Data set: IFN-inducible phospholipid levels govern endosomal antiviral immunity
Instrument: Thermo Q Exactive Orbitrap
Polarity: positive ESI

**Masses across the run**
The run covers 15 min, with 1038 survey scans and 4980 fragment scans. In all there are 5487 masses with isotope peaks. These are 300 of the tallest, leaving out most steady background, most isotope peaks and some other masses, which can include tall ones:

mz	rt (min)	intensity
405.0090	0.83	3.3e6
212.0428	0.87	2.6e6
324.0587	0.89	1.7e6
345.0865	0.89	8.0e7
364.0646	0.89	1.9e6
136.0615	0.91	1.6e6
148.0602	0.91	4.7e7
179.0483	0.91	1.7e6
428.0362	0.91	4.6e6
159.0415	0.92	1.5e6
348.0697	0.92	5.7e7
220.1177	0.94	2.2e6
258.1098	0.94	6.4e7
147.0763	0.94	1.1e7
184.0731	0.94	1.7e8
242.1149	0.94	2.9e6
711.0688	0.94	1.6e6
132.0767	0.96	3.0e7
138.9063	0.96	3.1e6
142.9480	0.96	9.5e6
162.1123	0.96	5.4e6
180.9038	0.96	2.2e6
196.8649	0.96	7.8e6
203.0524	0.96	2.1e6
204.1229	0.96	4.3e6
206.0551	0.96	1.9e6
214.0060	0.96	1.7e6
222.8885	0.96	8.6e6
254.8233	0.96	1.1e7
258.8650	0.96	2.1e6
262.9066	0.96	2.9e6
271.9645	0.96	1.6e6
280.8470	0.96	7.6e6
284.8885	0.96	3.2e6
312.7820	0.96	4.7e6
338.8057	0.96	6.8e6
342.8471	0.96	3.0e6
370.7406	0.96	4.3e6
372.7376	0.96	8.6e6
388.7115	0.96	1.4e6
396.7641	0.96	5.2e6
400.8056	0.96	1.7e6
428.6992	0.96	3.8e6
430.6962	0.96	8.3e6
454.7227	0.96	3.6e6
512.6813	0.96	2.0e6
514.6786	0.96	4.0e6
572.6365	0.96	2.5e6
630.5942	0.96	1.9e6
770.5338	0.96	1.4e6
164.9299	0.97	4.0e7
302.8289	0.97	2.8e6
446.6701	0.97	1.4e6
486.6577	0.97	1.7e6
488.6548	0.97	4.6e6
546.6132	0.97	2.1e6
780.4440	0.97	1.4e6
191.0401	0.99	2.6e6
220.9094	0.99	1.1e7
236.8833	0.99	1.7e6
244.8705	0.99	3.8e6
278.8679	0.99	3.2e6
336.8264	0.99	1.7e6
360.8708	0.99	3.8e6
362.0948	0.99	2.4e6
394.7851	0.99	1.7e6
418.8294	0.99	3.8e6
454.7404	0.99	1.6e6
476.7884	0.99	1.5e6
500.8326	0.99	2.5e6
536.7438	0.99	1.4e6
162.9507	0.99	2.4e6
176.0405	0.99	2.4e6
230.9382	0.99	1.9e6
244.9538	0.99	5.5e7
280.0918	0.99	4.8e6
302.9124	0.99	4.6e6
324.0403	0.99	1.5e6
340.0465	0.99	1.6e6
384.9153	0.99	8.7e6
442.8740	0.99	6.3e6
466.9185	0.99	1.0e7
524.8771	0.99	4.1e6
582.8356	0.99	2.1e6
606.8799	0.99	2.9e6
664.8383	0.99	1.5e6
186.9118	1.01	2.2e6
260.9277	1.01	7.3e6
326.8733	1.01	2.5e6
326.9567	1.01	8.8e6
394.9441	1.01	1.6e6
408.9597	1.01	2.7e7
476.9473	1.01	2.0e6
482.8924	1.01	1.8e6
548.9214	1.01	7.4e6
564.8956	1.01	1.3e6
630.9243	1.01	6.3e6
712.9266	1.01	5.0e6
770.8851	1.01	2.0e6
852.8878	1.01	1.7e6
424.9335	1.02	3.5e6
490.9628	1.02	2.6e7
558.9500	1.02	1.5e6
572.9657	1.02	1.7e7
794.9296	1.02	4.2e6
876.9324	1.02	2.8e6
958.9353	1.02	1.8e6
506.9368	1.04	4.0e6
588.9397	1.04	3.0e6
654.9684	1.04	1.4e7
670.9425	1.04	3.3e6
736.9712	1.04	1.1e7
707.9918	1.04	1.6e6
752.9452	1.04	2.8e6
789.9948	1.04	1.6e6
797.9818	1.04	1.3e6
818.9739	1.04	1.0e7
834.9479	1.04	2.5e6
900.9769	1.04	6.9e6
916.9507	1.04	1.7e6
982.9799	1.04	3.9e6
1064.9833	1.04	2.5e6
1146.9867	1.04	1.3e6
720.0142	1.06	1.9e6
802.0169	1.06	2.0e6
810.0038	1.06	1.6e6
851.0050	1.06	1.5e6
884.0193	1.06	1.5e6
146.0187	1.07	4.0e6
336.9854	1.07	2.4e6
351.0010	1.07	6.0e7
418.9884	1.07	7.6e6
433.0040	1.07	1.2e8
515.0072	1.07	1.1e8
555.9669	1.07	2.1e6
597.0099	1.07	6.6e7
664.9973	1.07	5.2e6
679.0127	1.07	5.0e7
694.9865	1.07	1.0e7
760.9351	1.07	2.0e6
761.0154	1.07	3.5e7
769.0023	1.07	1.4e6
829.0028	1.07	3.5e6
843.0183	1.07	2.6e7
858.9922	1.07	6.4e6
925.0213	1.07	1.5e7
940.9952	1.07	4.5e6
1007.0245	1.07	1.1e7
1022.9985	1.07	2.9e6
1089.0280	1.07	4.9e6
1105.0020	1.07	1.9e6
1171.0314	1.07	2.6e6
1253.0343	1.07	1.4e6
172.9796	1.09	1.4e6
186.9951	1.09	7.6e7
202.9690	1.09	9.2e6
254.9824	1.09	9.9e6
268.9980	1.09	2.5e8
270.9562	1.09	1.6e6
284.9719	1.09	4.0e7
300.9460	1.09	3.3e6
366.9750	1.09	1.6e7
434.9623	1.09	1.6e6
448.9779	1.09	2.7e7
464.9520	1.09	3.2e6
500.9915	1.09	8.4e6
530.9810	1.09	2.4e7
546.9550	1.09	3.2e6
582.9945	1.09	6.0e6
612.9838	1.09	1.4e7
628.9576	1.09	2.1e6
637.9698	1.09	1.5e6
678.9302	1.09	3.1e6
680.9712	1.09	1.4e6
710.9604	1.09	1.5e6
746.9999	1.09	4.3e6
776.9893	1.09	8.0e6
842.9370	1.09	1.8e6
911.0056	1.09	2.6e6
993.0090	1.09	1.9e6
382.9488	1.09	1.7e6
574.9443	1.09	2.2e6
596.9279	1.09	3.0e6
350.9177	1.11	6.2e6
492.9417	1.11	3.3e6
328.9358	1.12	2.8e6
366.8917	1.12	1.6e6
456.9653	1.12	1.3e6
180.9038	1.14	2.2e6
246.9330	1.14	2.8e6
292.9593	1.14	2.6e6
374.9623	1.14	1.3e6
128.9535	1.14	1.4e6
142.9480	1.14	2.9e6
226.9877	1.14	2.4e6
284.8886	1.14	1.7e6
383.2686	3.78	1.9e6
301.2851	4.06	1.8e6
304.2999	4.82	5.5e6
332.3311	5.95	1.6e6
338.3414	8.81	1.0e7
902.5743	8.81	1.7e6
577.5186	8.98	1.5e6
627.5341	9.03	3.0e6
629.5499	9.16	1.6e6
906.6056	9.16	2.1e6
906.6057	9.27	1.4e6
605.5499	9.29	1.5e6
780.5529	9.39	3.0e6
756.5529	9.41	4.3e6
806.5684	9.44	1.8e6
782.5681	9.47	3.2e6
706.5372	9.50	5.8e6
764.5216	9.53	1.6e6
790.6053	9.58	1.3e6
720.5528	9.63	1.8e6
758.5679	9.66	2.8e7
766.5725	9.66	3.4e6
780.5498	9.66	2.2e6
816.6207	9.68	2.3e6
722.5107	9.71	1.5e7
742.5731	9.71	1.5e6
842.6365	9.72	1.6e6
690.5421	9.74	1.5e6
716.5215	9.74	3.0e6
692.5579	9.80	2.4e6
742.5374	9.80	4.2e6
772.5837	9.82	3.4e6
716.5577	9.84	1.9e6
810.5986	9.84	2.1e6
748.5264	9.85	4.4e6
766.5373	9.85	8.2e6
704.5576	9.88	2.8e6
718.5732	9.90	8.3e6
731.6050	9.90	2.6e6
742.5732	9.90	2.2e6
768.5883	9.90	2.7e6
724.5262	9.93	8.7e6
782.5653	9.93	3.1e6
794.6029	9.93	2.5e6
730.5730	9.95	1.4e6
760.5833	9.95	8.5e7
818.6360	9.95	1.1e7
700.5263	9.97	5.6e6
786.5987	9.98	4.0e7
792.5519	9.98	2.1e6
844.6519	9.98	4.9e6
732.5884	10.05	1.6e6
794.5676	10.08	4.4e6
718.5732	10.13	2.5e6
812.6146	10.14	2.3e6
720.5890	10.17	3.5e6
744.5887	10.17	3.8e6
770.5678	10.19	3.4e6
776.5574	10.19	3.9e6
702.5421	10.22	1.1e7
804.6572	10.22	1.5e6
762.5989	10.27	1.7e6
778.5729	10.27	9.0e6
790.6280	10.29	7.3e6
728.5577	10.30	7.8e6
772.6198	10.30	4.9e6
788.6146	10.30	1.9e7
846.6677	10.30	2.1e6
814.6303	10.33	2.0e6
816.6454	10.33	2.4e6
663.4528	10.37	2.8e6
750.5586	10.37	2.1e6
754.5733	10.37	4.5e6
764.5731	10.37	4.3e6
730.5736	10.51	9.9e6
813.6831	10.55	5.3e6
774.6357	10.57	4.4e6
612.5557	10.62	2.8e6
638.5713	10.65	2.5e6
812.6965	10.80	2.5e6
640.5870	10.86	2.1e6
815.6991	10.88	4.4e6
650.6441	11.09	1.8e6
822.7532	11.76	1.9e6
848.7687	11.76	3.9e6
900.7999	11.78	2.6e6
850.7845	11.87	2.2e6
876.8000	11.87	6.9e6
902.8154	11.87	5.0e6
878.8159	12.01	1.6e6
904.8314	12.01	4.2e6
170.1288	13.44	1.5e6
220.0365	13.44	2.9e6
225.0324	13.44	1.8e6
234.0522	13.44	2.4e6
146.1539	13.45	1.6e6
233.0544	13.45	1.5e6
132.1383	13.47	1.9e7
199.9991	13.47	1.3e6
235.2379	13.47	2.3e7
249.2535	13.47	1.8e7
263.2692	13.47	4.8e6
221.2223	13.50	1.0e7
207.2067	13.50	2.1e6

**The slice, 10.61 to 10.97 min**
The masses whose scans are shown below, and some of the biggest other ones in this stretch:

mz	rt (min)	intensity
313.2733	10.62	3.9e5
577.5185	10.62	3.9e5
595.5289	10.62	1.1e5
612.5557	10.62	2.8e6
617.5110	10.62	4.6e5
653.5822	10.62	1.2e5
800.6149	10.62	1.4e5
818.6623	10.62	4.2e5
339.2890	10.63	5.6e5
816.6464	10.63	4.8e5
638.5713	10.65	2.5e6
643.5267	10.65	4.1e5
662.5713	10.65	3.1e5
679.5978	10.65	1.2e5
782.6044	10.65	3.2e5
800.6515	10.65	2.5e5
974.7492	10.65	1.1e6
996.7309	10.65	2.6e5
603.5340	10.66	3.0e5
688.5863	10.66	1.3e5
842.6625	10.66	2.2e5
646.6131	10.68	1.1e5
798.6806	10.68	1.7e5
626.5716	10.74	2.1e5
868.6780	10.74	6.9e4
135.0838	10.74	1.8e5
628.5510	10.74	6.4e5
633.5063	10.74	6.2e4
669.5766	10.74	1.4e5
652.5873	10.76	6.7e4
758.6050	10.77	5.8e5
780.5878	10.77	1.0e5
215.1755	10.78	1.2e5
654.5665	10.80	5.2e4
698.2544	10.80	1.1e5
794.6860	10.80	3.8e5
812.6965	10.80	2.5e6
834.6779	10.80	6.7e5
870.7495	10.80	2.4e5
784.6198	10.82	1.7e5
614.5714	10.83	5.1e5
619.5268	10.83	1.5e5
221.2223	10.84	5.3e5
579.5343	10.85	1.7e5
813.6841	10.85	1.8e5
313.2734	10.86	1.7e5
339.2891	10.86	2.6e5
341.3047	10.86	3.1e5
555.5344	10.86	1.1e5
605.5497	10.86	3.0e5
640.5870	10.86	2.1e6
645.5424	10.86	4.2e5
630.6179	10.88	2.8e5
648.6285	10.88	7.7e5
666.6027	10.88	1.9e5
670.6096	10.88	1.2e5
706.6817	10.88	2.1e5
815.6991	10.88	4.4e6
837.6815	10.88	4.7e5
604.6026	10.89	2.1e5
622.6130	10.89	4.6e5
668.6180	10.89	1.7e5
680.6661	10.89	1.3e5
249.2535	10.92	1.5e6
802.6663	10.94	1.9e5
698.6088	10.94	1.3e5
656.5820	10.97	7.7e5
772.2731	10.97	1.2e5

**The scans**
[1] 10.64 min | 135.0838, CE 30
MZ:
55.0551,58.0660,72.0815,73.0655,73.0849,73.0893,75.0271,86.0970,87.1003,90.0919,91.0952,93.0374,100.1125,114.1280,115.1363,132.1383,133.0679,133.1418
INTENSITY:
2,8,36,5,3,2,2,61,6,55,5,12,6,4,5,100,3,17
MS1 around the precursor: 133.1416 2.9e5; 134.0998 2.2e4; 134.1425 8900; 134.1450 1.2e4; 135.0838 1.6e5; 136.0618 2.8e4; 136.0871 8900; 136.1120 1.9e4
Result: Neutral losses: C3H6 to 93.0374. Fragments with one fitting formula: 73.0655 C4H9O+, 72.0815 C4H10N+. Formula: undetermined. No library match.

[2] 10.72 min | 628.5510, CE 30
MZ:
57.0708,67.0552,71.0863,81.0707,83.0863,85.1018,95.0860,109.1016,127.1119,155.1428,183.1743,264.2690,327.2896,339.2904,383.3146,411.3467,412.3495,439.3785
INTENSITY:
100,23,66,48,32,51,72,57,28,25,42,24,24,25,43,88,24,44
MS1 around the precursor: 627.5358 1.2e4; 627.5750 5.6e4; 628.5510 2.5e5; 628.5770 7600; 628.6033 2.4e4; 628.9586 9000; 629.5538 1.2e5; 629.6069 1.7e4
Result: Ion formula C37H74NO6+; adduct and structure open. Estimated probability 1.00. Likely class: Glycerolipids.
Fragment ions: 57.0708 = C4H9+; 67.0552 = C5H7+; 71.0863 = C5H11+; 81.0707 = C6H9+; 83.0863 = C6H11+; 85.1018 = C6H13+; 95.0860 = C7H11+; 109.1016 = C8H13+; 127.1119 = C8H15O+; 155.1428 = C10H19O+; 183.1743 = C12H23O+; 264.2690 = C18H34N+; 327.2896 = C20H39O3+; 339.2904 = C21H39O3+; 439.3785 = C27H51O4+ loss of C10H23NO2

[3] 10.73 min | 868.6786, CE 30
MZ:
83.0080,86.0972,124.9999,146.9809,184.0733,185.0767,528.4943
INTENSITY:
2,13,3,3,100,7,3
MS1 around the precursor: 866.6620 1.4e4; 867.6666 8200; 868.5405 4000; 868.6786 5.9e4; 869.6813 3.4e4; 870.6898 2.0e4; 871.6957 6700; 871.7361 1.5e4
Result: Lipid PC 42:3 (C50H94NO8P, [M+H]+); chains and positions are not fixed. Estimated probability 0.92.
Fragment ions: 86.0972 = C5H12N+; 184.0733 = C5H15NO4P+

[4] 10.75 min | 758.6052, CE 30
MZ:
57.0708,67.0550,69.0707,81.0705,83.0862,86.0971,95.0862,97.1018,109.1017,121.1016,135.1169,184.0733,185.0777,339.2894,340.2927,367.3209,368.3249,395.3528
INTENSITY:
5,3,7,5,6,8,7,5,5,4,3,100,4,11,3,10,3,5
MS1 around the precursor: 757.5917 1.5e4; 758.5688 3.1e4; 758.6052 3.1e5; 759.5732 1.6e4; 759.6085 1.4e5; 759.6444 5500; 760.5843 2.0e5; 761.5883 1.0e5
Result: Ion formula C43H85NO7P+; adduct and structure open. Estimated probability 0.98. Likely class: Glycerophospholipids.
Fragment ions: 57.0708 = C4H9+; 69.0707 = C5H9+; 81.0705 = C6H9+; 83.0862 = C6H11+; 86.0971 = C5H12N+; 95.0862 = C7H11+; 97.1018 = C7H13+; 109.1017 = C8H13+; 121.1016 = C9H13+; 184.0733 = C5H15NO4P+; 367.3209 = C23H43O3+; 395.3528 = C25H47O3+

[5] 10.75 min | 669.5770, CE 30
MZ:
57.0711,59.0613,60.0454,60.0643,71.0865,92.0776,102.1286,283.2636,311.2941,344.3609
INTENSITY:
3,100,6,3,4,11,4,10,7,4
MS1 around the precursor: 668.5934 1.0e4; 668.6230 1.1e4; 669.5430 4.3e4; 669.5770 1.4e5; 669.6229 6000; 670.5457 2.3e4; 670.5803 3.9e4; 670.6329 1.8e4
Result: Ion formula probably C39H77N2O6+. This ion alone may not settle the call. Estimated probability 0.63.
Fragment ions: 59.0613 = C2H7N2+; 60.0454 = C2H6NO+; 71.0865 = C5H11+; 102.1286 = C6H16N+; 283.2636 = C18H35O2+

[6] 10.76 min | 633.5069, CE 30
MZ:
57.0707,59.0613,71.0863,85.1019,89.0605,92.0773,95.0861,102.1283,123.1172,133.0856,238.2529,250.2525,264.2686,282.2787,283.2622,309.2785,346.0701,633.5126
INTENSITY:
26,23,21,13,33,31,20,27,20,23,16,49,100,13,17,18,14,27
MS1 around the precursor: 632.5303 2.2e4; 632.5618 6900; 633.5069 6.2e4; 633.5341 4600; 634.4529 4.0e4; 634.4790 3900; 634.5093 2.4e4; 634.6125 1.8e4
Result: Ion formula C37H70NaO6+; adduct and structure open. This ion alone may not settle the call. Some main peaks are unassigned, so the spectrum may be mixed.

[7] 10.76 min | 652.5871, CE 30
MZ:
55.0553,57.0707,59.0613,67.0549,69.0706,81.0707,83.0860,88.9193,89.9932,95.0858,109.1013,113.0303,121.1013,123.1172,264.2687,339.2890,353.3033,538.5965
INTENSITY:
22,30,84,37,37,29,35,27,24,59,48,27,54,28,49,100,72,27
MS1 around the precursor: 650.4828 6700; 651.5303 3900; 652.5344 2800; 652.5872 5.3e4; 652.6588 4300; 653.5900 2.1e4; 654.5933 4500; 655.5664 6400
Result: Ion formula C40H78NO5+; adduct and structure open. Estimated probability 1.00. Likely class: Glycerolipids.
Fragment ions: 55.0553 = C4H7+; 57.0707 = C4H9+; 67.0549 = C5H7+; 69.0706 = C5H9+; 81.0707 = C6H9+; 83.0860 = C6H11+; 95.0858 = C7H11+; 109.1013 = C8H13+; 121.1013 = C9H13+; 123.1172 = C9H15+; 264.2687 = C18H34N+

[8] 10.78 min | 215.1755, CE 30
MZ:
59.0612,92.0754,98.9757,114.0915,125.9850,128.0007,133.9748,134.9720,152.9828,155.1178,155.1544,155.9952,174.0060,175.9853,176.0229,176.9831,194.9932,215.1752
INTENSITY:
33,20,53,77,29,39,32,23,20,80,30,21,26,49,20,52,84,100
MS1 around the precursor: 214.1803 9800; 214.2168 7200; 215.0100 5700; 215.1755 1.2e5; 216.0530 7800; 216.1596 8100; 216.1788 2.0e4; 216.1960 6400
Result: Ion formula C11H23N2O2+; adduct and structure open. This scan alone may not settle the call. Some main peaks are unassigned, so the spectrum may be mixed.

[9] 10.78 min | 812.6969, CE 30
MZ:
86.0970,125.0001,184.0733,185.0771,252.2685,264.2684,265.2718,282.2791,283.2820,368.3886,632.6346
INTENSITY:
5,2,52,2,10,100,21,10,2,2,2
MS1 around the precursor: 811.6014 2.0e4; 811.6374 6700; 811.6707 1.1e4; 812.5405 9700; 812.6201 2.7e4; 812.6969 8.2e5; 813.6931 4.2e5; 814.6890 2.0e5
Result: HexCer 18:1;O2/24:0, C48H93NO8, [M+H]+; hexosylceramide by its class-specific fragments.
Fragment ions: 252.2685 = C17H34N+

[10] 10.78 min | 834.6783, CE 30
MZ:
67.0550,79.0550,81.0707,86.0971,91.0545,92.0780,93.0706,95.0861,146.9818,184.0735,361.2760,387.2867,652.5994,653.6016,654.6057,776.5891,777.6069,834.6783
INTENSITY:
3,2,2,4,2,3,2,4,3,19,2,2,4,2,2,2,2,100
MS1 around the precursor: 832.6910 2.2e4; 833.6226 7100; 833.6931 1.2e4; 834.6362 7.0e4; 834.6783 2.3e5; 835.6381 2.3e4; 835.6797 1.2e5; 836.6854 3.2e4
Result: Comes out with scan 9, and together they fit one molecule, C48H93NO8, as [M+H]+ there and [M+Na]+ here. From this scan alone: Fragments with one fitting formula: 95.0861 C7H11+, 93.0706 C7H9+, 91.0545 C7H7+, 86.0971 C5H12N+, 81.0707 C6H9+, 79.0550 C6H7+. Formula: undetermined. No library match.

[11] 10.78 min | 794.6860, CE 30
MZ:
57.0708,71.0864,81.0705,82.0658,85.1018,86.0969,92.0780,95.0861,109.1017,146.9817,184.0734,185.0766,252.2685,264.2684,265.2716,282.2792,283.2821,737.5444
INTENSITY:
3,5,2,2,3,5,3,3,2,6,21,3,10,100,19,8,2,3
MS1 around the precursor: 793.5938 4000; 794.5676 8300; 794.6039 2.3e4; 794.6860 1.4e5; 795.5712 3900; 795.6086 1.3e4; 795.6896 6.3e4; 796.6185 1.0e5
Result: Elutes with scan 9, and together they fit one molecule, C48H93NO8, as [M+H]+ there and [M+H-H2O]+ here. The ion is then C48H92NO7+.

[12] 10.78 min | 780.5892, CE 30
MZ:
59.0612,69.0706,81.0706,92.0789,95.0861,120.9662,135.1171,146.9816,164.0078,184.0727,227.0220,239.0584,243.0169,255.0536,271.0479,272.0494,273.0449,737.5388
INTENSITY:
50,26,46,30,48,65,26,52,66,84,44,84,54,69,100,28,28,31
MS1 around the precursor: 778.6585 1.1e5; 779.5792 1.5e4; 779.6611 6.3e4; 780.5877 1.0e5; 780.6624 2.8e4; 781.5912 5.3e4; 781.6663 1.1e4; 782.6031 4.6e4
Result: Ion formula probably C43H84NNaO7P+. This ion alone may not settle the call.

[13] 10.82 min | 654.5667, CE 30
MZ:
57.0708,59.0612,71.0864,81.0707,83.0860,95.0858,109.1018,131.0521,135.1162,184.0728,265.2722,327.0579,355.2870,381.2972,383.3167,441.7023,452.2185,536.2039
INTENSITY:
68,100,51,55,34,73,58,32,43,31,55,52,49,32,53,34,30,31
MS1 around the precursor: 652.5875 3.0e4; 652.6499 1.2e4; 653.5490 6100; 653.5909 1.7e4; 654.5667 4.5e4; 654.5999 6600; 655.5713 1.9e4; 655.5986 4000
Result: Fragments with one fitting formula: 109.1018 C8H13+, 95.0858 C7H11+, 83.0860 C6H11+, 81.0707 C6H9+. Formula: undetermined. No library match.

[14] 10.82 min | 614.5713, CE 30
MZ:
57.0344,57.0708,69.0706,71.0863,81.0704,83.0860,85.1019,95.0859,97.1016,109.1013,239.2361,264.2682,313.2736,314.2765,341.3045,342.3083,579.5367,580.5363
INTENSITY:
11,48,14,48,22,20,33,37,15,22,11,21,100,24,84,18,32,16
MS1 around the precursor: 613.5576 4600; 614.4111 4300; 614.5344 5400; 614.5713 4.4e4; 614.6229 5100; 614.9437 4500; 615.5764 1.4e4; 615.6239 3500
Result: DG 16:0_18:0, C37H72O5, [M+NH4]+; diacylglycerol by its class-specific fragments.
Fragment ions: 57.0344 = C3H5O+; 57.0708 = C4H9+; 69.0706 = C5H9+; 71.0863 = C5H11+; 81.0704 = C6H9+; 83.0860 = C6H11+; 85.1019 = C6H13+; 95.0859 = C7H11+; 97.1016 = C7H13+; 109.1013 = C8H13+; 579.5367 = C37H71O4+ loss of H2O + NH3

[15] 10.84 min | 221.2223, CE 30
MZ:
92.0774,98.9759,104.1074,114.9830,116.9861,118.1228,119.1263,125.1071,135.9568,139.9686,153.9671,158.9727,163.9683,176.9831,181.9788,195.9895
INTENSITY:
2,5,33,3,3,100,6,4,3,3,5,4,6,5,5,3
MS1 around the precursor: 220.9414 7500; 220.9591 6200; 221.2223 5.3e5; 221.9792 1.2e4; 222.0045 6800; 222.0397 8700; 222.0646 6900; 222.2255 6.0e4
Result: Fragments with one fitting formula: 118.1228 C6H16NO+, 104.1074 C5H14NO+. Formula: undetermined. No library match.

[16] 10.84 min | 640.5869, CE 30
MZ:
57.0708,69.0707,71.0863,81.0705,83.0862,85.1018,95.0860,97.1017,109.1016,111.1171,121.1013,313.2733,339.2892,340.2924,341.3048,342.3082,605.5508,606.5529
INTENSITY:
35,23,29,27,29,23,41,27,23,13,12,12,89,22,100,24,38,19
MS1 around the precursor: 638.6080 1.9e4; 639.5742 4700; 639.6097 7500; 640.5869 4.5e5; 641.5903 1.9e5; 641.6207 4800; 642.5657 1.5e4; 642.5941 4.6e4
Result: Fragments are those of a diacylglycerol. Mass fits DG 18:0_18:1, C39H74O5, as [M+NH4]+.
Fragment ions: 57.0708 = C4H9+; 69.0707 = C5H9+; 71.0863 = C5H11+; 81.0705 = C6H9+; 83.0862 = C6H11+; 85.1018 = C6H13+; 95.0860 = C7H11+; 97.1017 = C7H13+; 109.1016 = C8H13+; 111.1171 = C8H15+; 121.1013 = C9H13+; 605.5508 = C39H73O4+ loss of H2O + NH3

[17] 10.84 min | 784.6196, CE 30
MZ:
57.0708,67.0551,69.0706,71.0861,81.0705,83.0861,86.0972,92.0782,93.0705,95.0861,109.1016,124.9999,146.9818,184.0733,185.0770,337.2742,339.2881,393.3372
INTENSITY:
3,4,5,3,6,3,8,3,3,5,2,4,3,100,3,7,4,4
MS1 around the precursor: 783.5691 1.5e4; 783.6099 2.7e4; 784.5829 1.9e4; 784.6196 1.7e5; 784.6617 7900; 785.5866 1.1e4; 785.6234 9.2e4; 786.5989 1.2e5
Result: Likely the lipid PE O-40:3 (C45H86NO7P, [M+H]+). Estimated probability 0.75.
Fragment ions: 69.0706 = C5H9+; 81.0705 = C6H9+; 86.0972 = C5H12N+; 95.0861 = C7H11+; 124.9999 = C2H6O4P+; 184.0733 = C5H15NO4P+; 337.2742 = C21H37O3+

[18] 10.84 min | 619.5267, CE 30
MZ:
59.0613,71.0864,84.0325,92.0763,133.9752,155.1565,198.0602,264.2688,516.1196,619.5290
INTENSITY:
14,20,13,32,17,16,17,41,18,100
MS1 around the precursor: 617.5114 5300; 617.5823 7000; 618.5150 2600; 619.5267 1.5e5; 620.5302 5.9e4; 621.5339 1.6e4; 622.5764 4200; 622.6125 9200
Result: Appears at about the same time as scan 14, and the two masses fit one molecule, C37H72O5, as [M+NH4]+ there and [M+Na]+ here. The ion is then C37H72NaO5+.

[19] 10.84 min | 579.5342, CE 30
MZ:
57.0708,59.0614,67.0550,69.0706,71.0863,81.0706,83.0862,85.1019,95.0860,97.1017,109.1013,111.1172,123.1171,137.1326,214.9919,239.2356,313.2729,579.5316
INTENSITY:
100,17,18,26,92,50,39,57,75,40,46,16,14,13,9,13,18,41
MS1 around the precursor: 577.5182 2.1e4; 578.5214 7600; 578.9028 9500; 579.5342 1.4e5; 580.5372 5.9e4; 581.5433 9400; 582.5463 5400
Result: Comes out with scan 14, and together they fit one molecule, C37H72O5, as [M+NH4]+ there and [M+H-H2O]+ here. That would make the ion C37H71O4+.
Fragment ions: 57.0708 = C4H9+; 67.0550 = C5H7+; 69.0706 = C5H9+; 71.0863 = C5H11+; 81.0706 = C6H9+; 83.0862 = C6H11+; 85.1019 = C6H13+; 95.0860 = C7H11+; 97.1017 = C7H13+; 109.1013 = C8H13+; 111.1172 = C8H15+; 123.1171 = C9H15+; 137.1326 = C10H17+; 579.5316 = C37H71O4+ (precursor)

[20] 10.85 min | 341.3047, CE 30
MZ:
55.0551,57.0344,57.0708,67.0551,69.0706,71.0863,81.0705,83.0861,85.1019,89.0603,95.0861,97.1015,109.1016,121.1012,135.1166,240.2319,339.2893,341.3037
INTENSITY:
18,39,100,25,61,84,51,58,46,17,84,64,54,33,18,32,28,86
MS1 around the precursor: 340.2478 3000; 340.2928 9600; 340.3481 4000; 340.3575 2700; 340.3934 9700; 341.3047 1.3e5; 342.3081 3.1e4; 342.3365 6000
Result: Fragments with one fitting formula: 121.1012 C9H13+, 109.1016 C8H13+, 97.1015 C7H13+, 95.0861 C7H11+, 89.0603 C4H9O2+, 85.1019 C6H13+, 83.0861 C6H11+, 81.0705 C6H9+, 71.0863 C5H11+, 69.0706 C5H9+. Formula: undetermined. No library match.

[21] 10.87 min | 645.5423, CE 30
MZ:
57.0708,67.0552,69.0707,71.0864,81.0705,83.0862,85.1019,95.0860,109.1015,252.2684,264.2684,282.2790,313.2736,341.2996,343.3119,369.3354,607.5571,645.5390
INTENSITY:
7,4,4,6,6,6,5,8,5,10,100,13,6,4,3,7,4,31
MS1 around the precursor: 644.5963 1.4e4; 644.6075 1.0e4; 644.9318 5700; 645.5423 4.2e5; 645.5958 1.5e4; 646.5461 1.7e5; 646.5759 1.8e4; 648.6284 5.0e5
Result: Elutes with scan 16, and together they fit one molecule, C39H74O5, as [M+NH4]+ there and [M+Na]+ here. So this ion is probably C39H74NaO5+.

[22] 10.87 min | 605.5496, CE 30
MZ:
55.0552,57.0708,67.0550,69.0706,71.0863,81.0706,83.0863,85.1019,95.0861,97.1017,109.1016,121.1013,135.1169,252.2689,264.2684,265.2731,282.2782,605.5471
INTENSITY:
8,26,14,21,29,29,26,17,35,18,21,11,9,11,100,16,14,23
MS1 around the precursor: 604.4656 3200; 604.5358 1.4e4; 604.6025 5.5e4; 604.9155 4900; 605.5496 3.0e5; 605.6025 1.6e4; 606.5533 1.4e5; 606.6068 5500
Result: Elutes with scan 16, and together they fit one molecule, C39H74O5, as [M+NH4]+ there and [M+H-H2O]+ here. That would make the ion C39H73O4+.
Fragment ions: 55.0552 = C4H7+; 57.0708 = C4H9+; 67.0550 = C5H7+; 69.0706 = C5H9+; 71.0863 = C5H11+; 81.0706 = C6H9+; 83.0863 = C6H11+; 85.1019 = C6H13+; 95.0861 = C7H11+; 97.1017 = C7H13+; 109.1016 = C8H13+; 121.1013 = C9H13+; 135.1169 = C10H15+; 605.5471 = C39H73O4+ (precursor)

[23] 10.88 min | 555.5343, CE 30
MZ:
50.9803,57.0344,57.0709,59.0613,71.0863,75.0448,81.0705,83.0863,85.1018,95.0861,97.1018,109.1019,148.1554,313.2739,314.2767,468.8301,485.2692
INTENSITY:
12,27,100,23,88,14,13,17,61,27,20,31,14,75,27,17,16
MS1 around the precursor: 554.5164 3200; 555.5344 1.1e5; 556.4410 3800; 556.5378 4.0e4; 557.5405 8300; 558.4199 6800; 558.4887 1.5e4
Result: Ion formula C35H71O4+; adduct and structure open. Estimated probability 1.00.
Fragment ions: 57.0344 = C3H5O+; 57.0709 = C4H9+; 71.0863 = C5H11+; 75.0448 = C3H7O2+; 81.0705 = C6H9+; 83.0863 = C6H11+; 85.1018 = C6H13+; 95.0861 = C7H11+; 97.1018 = C7H13+; 109.1019 = C8H13+; 313.2739 = C19H37O3+

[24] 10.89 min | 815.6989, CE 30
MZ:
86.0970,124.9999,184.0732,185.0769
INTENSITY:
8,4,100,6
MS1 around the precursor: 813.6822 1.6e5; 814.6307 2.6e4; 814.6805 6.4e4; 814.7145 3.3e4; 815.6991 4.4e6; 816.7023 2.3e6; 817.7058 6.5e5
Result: sphingomyelin; SM 42:1;O2; C47H95N2O6P; [M+H]+.
Fragment ions: 86.0970 = C5H12N+; 184.0732 = C5H15NO4P+

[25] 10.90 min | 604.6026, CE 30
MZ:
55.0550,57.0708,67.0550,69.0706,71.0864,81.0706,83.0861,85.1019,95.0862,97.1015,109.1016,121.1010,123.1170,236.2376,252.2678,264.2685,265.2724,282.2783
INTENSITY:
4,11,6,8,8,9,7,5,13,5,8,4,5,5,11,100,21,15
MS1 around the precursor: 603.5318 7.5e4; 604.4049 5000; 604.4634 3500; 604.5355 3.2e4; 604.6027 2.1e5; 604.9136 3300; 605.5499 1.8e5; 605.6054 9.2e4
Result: Fragments are those of a ceramide. Mass fits Cer 18:1;O2/22:0, C40H79NO3, as [M+H-H2O]+.
Fragment ions: 55.0550 = C4H7+; 57.0708 = C4H9+; 67.0550 = C5H7+; 69.0706 = C5H9+; 71.0864 = C5H11+; 81.0706 = C6H9+; 83.0861 = C6H11+; 85.1019 = C6H13+; 95.0862 = C7H11+; 97.1015 = C7H13+; 109.1016 = C8H13+; 121.1010 = C9H13+; 123.1170 = C9H15+; 236.2376 = C16H30N+

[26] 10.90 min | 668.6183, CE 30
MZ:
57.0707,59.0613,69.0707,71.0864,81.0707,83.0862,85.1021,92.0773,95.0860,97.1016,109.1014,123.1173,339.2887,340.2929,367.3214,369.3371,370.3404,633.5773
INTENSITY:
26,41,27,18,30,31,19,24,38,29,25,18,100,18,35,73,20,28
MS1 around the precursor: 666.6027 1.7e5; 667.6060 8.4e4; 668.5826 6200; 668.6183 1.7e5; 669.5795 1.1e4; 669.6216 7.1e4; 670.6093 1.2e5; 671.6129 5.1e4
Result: Ion formula C41H82NO5+; adduct and structure open. Estimated probability 1.00. Likely class: Glycerolipids.
Fragment ions: 57.0707 = C4H9+; 69.0707 = C5H9+; 71.0864 = C5H11+; 81.0707 = C6H9+; 83.0862 = C6H11+; 85.1021 = C6H13+; 95.0860 = C7H11+; 97.1016 = C7H13+; 109.1014 = C8H13+; 123.1173 = C9H15+; 367.3214 = C23H43O3+; 369.3371 = C23H45O3+

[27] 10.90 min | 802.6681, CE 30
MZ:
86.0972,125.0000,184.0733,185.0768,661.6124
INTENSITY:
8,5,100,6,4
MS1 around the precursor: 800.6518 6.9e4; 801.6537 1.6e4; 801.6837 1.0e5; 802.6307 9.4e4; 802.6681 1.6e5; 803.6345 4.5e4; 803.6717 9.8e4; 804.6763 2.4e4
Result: Lipid: PC O-38:1 (C46H92NO7P, [M+H]+).
Fragment ions: 86.0972 = C5H12N+; 125.0000 = C2H6O4P+; 184.0733 = C5H15NO4P+

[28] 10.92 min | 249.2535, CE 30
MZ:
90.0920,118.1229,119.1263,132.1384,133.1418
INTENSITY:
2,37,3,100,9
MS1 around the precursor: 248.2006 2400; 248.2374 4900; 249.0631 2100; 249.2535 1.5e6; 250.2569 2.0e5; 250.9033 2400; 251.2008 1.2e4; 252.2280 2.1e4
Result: Fragments with one fitting formula: 132.1384 C7H18NO+, 118.1229 C6H16NO+. Formula: undetermined. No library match.

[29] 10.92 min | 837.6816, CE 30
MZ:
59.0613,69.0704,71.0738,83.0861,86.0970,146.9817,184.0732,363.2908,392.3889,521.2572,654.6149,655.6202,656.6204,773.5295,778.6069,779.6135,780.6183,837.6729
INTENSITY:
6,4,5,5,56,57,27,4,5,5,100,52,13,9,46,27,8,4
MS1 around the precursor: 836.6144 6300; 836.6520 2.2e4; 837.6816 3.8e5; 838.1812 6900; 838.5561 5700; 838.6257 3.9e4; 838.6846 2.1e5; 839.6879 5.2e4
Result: Appears at about the same time as scan 24, and the two masses fit one molecule, C47H95N2O6P, as [M+H]+ there and [M+Na]+ here. So this ion is probably C47H95N2NaO6P+.
Fragment ions: 59.0613 = C2H7N2+; 83.0861 = C6H11+; 86.0970 = C5H12N+; 146.9817 = C2H5NaO4P+

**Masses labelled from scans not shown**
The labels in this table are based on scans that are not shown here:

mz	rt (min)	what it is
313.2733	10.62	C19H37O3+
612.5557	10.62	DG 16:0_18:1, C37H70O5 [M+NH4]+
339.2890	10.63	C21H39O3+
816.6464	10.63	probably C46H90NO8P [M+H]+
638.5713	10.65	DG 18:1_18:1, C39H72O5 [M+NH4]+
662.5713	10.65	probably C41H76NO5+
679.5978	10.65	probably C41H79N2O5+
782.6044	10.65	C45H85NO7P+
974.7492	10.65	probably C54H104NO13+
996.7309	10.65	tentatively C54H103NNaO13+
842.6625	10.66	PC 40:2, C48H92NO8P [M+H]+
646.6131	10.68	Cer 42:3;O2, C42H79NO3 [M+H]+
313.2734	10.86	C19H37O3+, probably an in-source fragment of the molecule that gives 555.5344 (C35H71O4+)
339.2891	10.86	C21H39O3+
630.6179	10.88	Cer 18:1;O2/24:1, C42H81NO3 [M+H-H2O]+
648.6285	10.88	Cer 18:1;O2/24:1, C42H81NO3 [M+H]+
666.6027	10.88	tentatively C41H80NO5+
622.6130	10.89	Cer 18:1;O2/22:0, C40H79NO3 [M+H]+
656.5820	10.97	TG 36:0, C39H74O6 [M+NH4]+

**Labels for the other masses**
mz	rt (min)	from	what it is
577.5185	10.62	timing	probably [M+H-H2O]+ of the molecule that gives 612.5557 (DG 16:0_18:1)
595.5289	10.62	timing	probably [M+H]+ of the molecule that gives 612.5557 (DG 16:0_18:1)
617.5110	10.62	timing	probably [M+Na]+ of the molecule that gives 612.5557 (DG 16:0_18:1)
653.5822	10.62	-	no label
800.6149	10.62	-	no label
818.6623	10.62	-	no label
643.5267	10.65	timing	probably [M+Na]+ of the molecule that gives 638.5713 (DG 18:1_18:1)
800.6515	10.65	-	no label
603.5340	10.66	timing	probably [M+H-H2O]+ of the molecule that gives 638.5713 (DG 18:1_18:1)
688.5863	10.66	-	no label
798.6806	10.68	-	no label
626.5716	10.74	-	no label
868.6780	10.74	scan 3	PC 42:3, C50H94NO8P [M+H]+
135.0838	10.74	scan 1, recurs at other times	no label (perhaps background, or a peak's tail)
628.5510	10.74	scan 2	C37H74NO6+
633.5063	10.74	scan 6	probably C37H70NaO6+ (the spectrum may be mixed)
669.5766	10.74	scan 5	tentatively C39H77N2O6+
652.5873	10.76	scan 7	C40H78NO5+
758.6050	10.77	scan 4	C43H85NO7P+
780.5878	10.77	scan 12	tentatively C43H84NNaO7P+
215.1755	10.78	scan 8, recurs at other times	probably C11H23N2O2+ (the spectrum may be mixed) (perhaps background, or a peak's tail)
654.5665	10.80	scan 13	no label
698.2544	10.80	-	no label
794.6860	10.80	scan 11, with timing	probably [M+H-H2O]+ of the molecule that gives 812.6965 (HexCer 18:1;O2/24:0)
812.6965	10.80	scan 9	HexCer 18:1;O2/24:0, C48H93NO8 [M+H]+
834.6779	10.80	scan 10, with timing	probably [M+Na]+ of the molecule that gives 812.6965 (HexCer 18:1;O2/24:0)
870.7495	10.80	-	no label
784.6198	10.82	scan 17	likely PE O-40:3, C45H86NO7P [M+H]+
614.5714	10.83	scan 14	DG 16:0_18:0, C37H72O5 [M+NH4]+
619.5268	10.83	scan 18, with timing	probably [M+Na]+ of the molecule that gives 614.5714 (DG 16:0_18:0)
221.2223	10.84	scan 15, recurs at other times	no label (perhaps background, or a peak's tail)
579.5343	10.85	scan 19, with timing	probably [M+H-H2O]+ of the molecule that gives 614.5714 (DG 16:0_18:0)
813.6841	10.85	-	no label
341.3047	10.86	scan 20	no label
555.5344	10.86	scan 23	C35H71O4+
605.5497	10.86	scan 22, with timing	probably [M+H-H2O]+ of the molecule that gives 640.5870 (DG 18:0_18:1)
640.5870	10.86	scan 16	DG 18:0_18:1, C39H74O5 [M+NH4]+
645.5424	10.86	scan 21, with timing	probably [M+Na]+ of the molecule that gives 640.5870 (DG 18:0_18:1)
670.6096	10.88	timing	probably [M+Na]+ of the molecule that gives 648.6285 (Cer 18:1;O2/24:1)
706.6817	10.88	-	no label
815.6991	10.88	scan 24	SM 42:1;O2, C47H95N2O6P [M+H]+
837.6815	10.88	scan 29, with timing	probably [M+Na]+ of the molecule that gives 815.6991 (SM 42:1;O2)
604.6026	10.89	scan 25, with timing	probably [M+H-H2O]+ of the molecule that gives 622.6130 (Cer 18:1;O2/22:0)
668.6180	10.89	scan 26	C41H82NO5+
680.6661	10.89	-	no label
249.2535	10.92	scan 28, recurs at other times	no label (perhaps background, or a peak's tail)
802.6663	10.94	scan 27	PC O-38:1, C46H92NO7P [M+H]+
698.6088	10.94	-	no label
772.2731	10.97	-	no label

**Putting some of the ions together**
- At 10.62 min, 4 masses probably come from one molecule, DG 16:0_18:1 (C37H70O5): 612.5557 [M+NH4]+, 595.5289 [M+H]+, 617.5110 [M+Na]+ and 577.5185 [M+H-H2O]+.
- At 10.65 min, 3 masses probably come from one molecule, DG 18:1_18:1 (C39H72O5): 638.5713 [M+NH4]+, 643.5267 [M+Na]+ and 603.5340 [M+H-H2O]+.
- At 10.80 min, 3 masses probably come from one molecule, HexCer 18:1;O2/24:0 (C48H93NO8): 812.6965 [M+H]+, 834.6779 [M+Na]+ and 794.6860 [M+H-H2O]+.
- At 10.83 min, 3 masses probably come from one molecule, DG 16:0_18:0 (C37H72O5): 614.5714 [M+NH4]+, 619.5268 [M+Na]+ and 579.5343 [M+H-H2O]+.
- At 10.86 min, 3 masses probably come from one molecule, DG 18:0_18:1 (C39H74O5): 640.5870 [M+NH4]+, 645.5424 [M+Na]+ and 605.5497 [M+H-H2O]+.
- At 10.88 min, 2 masses probably come from one molecule, SM 42:1;O2 (C47H95N2O6P): 815.6991 [M+H]+ and 837.6815 [M+Na]+.
- At 10.88 min, 2 masses probably come from one molecule, Cer 18:1;O2/24:1 (C42H81NO3): 648.6285 [M+H]+ and 670.6096 [M+Na]+.
- At 10.89 min, 2 masses probably come from one molecule, Cer 18:1;O2/22:0 (C40H79NO3): 622.6130 [M+H]+ and 604.6026 [M+H-H2O]+.